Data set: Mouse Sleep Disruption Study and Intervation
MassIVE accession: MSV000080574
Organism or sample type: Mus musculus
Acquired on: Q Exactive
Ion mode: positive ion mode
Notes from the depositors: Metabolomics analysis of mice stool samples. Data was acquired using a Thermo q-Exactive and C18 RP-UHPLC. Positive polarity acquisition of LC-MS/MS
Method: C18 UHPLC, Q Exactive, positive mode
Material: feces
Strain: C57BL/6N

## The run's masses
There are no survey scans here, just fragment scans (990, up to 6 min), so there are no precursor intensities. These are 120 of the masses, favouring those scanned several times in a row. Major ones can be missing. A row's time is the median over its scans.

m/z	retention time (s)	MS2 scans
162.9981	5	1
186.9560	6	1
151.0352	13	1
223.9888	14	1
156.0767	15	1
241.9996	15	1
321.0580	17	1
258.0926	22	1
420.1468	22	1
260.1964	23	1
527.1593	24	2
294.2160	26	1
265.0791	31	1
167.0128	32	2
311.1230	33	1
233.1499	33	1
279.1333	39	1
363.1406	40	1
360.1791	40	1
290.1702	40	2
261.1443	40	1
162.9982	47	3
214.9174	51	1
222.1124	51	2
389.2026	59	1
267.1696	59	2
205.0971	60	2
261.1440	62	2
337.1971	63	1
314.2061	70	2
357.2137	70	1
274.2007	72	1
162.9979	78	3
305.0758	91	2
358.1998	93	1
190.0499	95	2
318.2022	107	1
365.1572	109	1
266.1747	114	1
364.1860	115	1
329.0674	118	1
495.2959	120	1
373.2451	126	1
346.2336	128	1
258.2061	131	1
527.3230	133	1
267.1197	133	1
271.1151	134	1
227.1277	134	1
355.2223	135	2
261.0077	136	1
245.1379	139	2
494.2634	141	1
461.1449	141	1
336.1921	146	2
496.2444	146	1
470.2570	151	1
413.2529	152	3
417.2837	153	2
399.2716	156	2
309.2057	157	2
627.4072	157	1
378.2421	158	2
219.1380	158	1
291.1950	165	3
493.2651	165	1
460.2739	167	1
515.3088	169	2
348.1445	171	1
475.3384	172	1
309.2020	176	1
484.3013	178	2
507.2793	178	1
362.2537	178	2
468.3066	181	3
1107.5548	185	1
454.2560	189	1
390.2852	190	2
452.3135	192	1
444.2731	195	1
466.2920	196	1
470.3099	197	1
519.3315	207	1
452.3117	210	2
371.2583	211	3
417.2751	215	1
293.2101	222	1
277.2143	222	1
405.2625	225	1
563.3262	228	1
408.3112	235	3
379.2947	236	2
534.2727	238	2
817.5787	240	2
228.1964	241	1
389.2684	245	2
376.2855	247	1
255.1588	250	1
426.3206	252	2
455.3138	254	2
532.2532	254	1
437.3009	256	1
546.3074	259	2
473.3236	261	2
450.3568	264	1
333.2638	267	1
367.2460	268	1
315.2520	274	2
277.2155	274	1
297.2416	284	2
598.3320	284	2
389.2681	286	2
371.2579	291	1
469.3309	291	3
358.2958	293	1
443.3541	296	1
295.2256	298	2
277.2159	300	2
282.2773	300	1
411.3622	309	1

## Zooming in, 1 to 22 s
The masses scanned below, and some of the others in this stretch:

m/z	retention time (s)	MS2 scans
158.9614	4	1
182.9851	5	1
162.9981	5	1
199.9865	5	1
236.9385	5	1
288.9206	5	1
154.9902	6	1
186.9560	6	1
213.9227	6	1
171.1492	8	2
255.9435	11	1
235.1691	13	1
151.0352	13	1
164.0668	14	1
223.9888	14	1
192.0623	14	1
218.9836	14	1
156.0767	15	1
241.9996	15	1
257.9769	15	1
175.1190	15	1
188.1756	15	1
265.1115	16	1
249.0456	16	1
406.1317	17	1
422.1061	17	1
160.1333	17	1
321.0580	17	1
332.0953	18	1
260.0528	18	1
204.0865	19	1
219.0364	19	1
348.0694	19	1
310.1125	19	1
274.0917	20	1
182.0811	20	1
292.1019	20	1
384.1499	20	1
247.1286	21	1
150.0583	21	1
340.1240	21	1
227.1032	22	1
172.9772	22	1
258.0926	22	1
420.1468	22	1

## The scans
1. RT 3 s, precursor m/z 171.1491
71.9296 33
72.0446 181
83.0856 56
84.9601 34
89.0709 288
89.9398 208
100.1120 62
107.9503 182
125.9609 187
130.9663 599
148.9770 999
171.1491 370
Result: Tentative composition C9H19N2O+. Some main peaks are unassigned, so the spectrum may be mixed.

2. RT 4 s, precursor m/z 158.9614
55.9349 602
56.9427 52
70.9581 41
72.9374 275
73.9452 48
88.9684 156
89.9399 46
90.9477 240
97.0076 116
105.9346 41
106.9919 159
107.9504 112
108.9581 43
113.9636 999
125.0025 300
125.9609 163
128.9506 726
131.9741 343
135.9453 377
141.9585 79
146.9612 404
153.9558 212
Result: Reads as salt cluster ion. (p = 0.80)

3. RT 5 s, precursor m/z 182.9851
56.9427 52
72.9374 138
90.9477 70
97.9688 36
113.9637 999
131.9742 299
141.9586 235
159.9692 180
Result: Reads as inorganic or metal-containing ion. (p = 0.80)

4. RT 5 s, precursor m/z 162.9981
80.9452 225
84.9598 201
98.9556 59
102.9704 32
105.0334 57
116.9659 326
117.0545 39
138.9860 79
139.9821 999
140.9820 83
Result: Reads as inorganic or metal-containing ion. (p = 0.80)

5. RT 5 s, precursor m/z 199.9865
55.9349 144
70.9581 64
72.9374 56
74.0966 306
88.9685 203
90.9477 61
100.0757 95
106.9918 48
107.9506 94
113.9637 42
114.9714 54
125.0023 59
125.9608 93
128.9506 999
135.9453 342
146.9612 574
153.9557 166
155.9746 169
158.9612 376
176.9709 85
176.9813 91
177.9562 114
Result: Reads as inorganic or metal-containing ion. (p = 0.80)

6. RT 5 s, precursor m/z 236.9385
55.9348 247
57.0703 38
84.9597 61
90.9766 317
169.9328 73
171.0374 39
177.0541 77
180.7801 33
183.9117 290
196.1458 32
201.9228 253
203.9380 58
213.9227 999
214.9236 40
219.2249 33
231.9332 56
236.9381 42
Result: Reads as inorganic or metal-containing ion. (p = 0.80)

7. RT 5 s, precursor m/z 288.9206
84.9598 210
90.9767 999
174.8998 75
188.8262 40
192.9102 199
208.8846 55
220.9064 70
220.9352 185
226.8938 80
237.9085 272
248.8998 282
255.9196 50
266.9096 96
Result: Reads as inorganic or metal-containing ion. (p = 0.80)

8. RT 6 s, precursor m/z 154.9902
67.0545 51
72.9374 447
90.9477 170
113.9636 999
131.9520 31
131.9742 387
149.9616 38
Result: Reads as inorganic or metal-containing ion. (p = 0.80)

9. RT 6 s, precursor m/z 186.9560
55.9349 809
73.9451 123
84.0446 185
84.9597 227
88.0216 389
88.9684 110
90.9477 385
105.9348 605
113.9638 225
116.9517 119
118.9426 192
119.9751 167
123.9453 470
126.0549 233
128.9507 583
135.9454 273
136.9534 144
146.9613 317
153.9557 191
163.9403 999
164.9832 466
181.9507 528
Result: Reads as inorganic or metal-containing ion. (p = 0.80)

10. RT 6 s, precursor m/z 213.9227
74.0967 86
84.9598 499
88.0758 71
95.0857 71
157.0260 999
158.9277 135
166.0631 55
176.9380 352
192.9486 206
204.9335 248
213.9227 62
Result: Reads as inorganic or metal-containing ion. (p = 0.80)

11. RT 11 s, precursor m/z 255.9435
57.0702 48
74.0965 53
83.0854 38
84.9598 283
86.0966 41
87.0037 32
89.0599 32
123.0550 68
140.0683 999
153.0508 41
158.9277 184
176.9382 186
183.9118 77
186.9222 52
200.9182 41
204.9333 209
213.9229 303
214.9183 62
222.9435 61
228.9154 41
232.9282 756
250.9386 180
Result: Reads as inorganic or metal-containing ion. (p = 0.80)

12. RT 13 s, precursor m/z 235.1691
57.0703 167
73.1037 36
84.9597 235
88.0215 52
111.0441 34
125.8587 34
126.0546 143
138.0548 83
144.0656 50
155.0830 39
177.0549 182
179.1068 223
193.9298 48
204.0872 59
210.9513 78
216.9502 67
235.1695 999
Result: Tentative composition C15H23O2+.

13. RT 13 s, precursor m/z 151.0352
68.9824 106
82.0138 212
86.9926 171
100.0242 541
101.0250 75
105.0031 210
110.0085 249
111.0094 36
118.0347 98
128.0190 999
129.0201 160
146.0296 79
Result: Likely magnesium adduct ion: MgC5H7N2O2+. (p = 0.79)

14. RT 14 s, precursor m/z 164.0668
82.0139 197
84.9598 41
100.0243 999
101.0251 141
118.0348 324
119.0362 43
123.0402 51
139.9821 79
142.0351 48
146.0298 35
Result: Likely magnesium adduct ion: MgC6H10N3O+. (p = 0.87)

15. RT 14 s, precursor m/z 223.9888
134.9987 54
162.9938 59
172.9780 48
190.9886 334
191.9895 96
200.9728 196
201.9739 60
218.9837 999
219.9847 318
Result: Reads as metal adduct ion. (p = 0.58)

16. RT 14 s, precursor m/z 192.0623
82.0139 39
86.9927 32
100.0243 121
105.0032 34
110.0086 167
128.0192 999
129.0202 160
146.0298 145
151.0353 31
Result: Tentative composition C8H11NNaO3+. Another ion of the same compound would help confirm this. Some main peaks are unassigned, so the spectrum may be mixed.

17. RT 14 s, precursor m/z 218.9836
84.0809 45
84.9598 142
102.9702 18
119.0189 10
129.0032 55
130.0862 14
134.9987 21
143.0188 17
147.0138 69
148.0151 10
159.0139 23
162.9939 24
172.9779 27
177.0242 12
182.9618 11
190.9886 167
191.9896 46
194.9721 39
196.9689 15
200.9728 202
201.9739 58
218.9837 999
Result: Tentative composition C7H4N2NaO3S+. This spectrum alone may not be enough to confirm it. (p = 0.69).
Peak assignments:
134.9987 = C4H4N2NaS+ (C3O3 lost)
162.9939 = C5H4N2NaOS+ (C2O2 lost)
190.9886 = C6H4N2NaO2S+ (CO lost)
218.9837 = C7H4N2NaO3S+ (precursor)

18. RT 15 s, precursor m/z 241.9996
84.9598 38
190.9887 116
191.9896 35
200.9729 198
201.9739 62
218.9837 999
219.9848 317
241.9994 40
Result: Reads as inorganic or metal-containing ion. (p = 0.80)

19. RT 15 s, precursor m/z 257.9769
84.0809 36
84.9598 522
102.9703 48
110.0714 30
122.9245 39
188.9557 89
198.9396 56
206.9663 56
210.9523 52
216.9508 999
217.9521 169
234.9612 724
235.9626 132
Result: Reads as inorganic or metal-containing ion. (p = 0.80)

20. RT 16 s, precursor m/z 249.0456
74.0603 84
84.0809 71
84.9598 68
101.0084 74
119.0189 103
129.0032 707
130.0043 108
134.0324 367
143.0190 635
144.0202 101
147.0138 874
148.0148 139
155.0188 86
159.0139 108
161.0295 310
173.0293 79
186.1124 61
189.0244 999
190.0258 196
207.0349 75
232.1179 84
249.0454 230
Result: Neutral losses: C2H4O2 to 189.0244. Tentative formulas, best first: C6H9N4O7+, score 0.22. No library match.

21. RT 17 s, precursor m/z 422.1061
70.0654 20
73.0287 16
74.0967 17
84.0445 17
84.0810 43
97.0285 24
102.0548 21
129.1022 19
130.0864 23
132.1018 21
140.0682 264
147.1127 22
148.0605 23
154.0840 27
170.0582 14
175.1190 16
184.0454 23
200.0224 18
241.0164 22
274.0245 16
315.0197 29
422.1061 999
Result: Tentative composition C14H25KNO11+. Another ion of the same compound would help confirm this.

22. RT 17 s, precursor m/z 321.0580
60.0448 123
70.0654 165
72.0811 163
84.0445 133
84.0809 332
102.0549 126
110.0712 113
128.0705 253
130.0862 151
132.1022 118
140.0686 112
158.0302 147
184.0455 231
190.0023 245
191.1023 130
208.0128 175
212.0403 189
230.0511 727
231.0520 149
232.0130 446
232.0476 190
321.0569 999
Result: Low-mass fragments fit 102.0549 C4H8NO2+, 84.0809 C5H10N+, 84.0445 C4H6NO+, 72.0811 C4H10N+, 70.0654 C4H8N+, 60.0448 C2H6NO+. No formula scored well. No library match.

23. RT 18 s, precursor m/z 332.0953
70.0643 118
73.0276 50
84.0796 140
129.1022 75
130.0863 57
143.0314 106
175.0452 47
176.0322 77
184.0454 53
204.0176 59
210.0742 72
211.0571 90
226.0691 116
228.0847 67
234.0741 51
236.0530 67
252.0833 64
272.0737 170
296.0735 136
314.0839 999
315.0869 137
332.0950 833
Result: Ion C11H19NNaO9+, likely [M+Na]+ of C11H19NO9; structure open. (p = 0.98).
Chance of each structure for C11H19NO9 [M+Na]+:
N-acetylneuraminate, CC(=O)NC1C(O)CC(O)(C(=O)O)OC1C(O)C(O)CO: 0.28
CC(=O)NC(O)(CC(=O)C(=O)O)CC(O)C(O)C(O)CO: 0.08
CC(=O)N(O)C1C(O)CC(O)(C(=O)O)OC1CC(O)CO: 0.07
CC(=O)NC1CC(O)(C(=O)O)OC(C(O)C(O)CO)C1O: 0.07
none of these: 0.50
Peak assignments:
70.0643 = C4H8N+
73.0276 = C3H5O2+
130.0863 = C6H12NO2+
143.0314 = C4H8NaO4+
184.0454 = C4H10NO7+
210.0742 = C8H13NNaO4+
211.0571 = C8H12NaO5+
226.0691 = C8H13NNaO5+
228.0847 = C8H15NNaO5+
252.0833 = C10H15NNaO5+ (CH4O4 lost)
272.0737 = C9H15NNaO7+ (C2H4O2 lost)
314.0839 = C11H17NNaO8+ (H2O lost)
332.0950 = C11H19NNaO9+ (precursor)

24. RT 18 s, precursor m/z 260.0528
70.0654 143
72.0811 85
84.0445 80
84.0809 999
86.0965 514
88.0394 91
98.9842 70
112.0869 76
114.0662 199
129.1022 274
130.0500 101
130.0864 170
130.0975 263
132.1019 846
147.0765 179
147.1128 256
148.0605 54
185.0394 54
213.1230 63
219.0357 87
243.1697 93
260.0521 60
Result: Tentative composition C6H15NO8P+. This spectrum alone may not be enough to confirm it. (p = 0.58).
Chance of each structure for C6H14NO8P [M+H]+:
glycero-3-phosphoserine, NC(COP(=O)(O)OCC(O)CO)C(=O)O: 0.39
none of these: 0.61
Peak assignments:
70.0654 = C4H8N+
72.0811 = C4H10N+
84.0445 = C4H6NO+
84.0809 = C5H10N+
86.0965 = C5H12N+
88.0394 = C3H6NO2+
98.9842 = H4O4P+
130.0500 = C5H8NO3+
130.0864 = C6H12NO2+
148.0605 = C5H10NO4+
260.0521 = C6H15NO8P+ (precursor)

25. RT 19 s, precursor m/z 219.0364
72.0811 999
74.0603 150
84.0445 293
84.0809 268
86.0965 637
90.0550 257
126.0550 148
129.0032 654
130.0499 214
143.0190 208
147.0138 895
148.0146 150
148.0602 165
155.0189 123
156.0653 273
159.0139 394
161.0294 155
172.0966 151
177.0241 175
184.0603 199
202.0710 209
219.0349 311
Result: Low-mass fragments fit 84.0445 C4H6NO+. No formula scored well. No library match.

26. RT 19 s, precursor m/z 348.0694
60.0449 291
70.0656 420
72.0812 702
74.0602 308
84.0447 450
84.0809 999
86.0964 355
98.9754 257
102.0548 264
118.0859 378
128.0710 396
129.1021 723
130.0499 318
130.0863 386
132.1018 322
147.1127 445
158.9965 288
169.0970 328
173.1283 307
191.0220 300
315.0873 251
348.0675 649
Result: Comes out with scan 23, and the two masses fit one molecule, C11H19NO9, as [M+Na]+ there and [M+K]+ here. Going by this scan only: Low-mass fragments fit 130.0499 C5H8NO3+, 128.0710 C6H10NO2+, 118.0859 C5H12NO2+, 102.0548 C4H8NO2+, 86.0964 C5H12N+, 84.0809 C5H10N+, 84.0447 C4H6NO+, 74.0602 C3H8NO+, 72.0812 C4H10N+, 70.0656 C4H8N+, 60.0449 C2H6NO+. No formula scored well. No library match.

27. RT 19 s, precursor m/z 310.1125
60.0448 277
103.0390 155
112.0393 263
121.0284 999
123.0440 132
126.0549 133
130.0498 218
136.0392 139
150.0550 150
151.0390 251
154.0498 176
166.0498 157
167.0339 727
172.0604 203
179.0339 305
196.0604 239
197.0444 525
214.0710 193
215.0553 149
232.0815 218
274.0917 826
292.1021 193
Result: Elutes with scan 23, and together they fit one molecule, C11H19NO9, as [M+Na]+ there and [M+H]+ here. Neutral formula C11H19NO9 ([M+H]+); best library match N-acetylneuraminate, SMILES CC(O)=NC1C(O)CC(O)(C(=O)O)OC1C(O)C(O)CO. The spectrum does not separate it from Aceneuramic acid (CC(=O)NC(C(O)CC(=O)C(=O)O)C(O)C(O)C(O)CO).
Peak assignments:
60.0448 = C2H6NO+
103.0390 = C4H7O3+
112.0393 = C5H6NO2+
121.0284 = C7H5O2+
123.0440 = C7H7O2+
126.0549 = C6H8NO2+
130.0498 = C5H8NO3+
136.0392 = C7H6NO2+
150.0550 = C8H8NO2+
151.0390 = C8H7O3+
154.0498 = C7H8NO3+
166.0498 = C8H8NO3+
167.0339 = C8H7O4+
172.0604 = C7H10NO4+
179.0339 = C9H7O4+
196.0604 = C9H10NO4+
197.0444 = C9H9O5+
214.0710 = C9H12NO5+
215.0553 = C9H11O6+
232.0815 = C9H14NO6+ (C2H6O3 lost)
274.0917 = C11H16NO7+ (2 H2O lost)
292.1021 = C11H18NO8+ (H2O lost)

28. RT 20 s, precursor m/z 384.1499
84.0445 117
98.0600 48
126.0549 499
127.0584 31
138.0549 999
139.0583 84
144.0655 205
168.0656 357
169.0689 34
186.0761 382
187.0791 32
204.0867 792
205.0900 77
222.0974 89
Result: Gal.beta.1-4GlcNAc, CC(=O)NC1C(O)OC(CO)C(OC2OC(CO)C(O)C(O)C2O)C1O or a close isomer (C14H25NO11, [M+H]+). (p = 1.00).
Chance of each structure for C14H25NO11 [M+H]+:
Gal.beta.1-4GlcNAc, CC(=O)NC1C(O)OC(CO)C(OC2OC(CO)C(O)C(O)C2O)C1O: 0.27
Glycan Lacto-N-biose, CC(=O)NC1C(O)OC(CO)C(O)C1OC1OC(CO)C(O)C(O)C1O: 0.14
beta-Galp-(1->6)-GlcNAcp, CC(=O)NC1C(O)OC(COC2OC(CO)C(O)C(O)C2O)C(O)C1O: 0.07
beta-GalpNAc-(1->2)-Galp, CC(=O)NC1C(OC2C(O)OC(CO)C(O)C2O)OC(CO)C(O)C1O: 0.03
none of these: 0.49
Peak assignments:
84.0445 = C4H6NO+
98.0600 = C5H8NO+
126.0549 = C6H8NO2+
138.0549 = C7H8NO2+
144.0655 = C6H10NO3+
168.0656 = C8H10NO3+
186.0761 = C8H12NO4+
204.0867 = C8H14NO5+
222.0974 = C8H16NO6+

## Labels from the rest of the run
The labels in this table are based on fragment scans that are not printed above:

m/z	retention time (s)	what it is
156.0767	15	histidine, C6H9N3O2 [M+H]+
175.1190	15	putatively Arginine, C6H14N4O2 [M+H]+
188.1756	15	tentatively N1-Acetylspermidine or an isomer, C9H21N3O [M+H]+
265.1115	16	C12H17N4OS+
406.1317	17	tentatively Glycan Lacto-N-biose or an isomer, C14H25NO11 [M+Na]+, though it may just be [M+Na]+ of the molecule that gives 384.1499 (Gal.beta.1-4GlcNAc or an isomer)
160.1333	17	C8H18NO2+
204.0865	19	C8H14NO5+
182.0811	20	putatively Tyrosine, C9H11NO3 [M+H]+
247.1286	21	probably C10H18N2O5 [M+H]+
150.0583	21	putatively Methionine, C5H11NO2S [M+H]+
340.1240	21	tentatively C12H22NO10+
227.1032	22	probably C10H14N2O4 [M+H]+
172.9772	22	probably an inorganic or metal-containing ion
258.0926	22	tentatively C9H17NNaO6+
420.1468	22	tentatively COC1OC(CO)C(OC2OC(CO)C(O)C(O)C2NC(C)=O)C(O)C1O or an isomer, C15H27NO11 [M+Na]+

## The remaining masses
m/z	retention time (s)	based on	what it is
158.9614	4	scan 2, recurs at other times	probably a salt cluster ion (perhaps background, or a peak's tail)
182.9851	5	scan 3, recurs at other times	probably an inorganic or metal-containing ion (perhaps background, or a peak's tail)
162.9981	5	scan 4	probably an inorganic or metal-containing ion
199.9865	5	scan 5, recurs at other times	probably an inorganic or metal-containing ion (perhaps background, or a peak's tail)
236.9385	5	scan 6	probably an inorganic or metal-containing ion
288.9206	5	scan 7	probably an inorganic or metal-containing ion
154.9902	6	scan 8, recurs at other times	probably an inorganic or metal-containing ion (perhaps background, or a peak's tail)
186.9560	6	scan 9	probably an inorganic or metal-containing ion
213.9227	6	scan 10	probably an inorganic or metal-containing ion
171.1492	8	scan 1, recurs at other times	tentatively C9H19N2O+ (the spectrum may be mixed) (perhaps background, or a peak's tail)
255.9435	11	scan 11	probably an inorganic or metal-containing ion
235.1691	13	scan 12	tentatively C15H23O2+
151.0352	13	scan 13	probably a magnesium adduct ion
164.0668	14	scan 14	probably a magnesium adduct ion
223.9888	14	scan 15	probably a metal adduct ion
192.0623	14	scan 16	tentatively C8H11NNaO3+ (the spectrum may be mixed)
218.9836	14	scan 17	tentatively C7H4N2NaO3S+
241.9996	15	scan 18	probably an inorganic or metal-containing ion
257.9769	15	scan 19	probably an inorganic or metal-containing ion
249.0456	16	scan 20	unknown
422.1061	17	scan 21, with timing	probably [M+K]+ of the molecule that gives 384.1499 (Gal.beta.1-4GlcNAc or an isomer)
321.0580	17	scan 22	unknown
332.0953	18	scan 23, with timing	probably [M+Na]+ of the molecule that gives 310.1125 (putatively N-acetylneuraminate or an isomer)
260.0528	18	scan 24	tentatively C6H15NO8P+
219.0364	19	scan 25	unknown
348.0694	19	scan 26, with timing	probably [M+K]+ of the molecule that gives 310.1125 (putatively N-acetylneuraminate or an isomer)
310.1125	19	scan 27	putatively N-acetylneuraminate or an isomer, C11H19NO9 [M+H]+
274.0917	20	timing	probably [M+H-2H2O]+ of the molecule that gives 310.1125 (putatively N-acetylneuraminate or an isomer)
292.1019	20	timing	probably [M+H-H2O]+ of the molecule that gives 310.1125 (putatively N-acetylneuraminate or an isomer)
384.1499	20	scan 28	Gal.beta.1-4GlcNAc or an isomer, C14H25NO11 [M+H]+

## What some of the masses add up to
- At 19 s, 5 masses probably come from one molecule, putatively N-acetylneuraminate or an isomer (C11H19NO9): 310.1125 [M+H]+, 332.0953 [M+Na]+, 348.0694 [M+K]+, 292.1019 [M+H-H2O]+ and 274.0917 [M+H-2H2O]+.
- At 20 s, 2 masses probably come from one molecule, Gal.beta.1-4GlcNAc or an isomer (C14H25NO11): 384.1499 [M+H]+ and 422.1061 [M+K]+.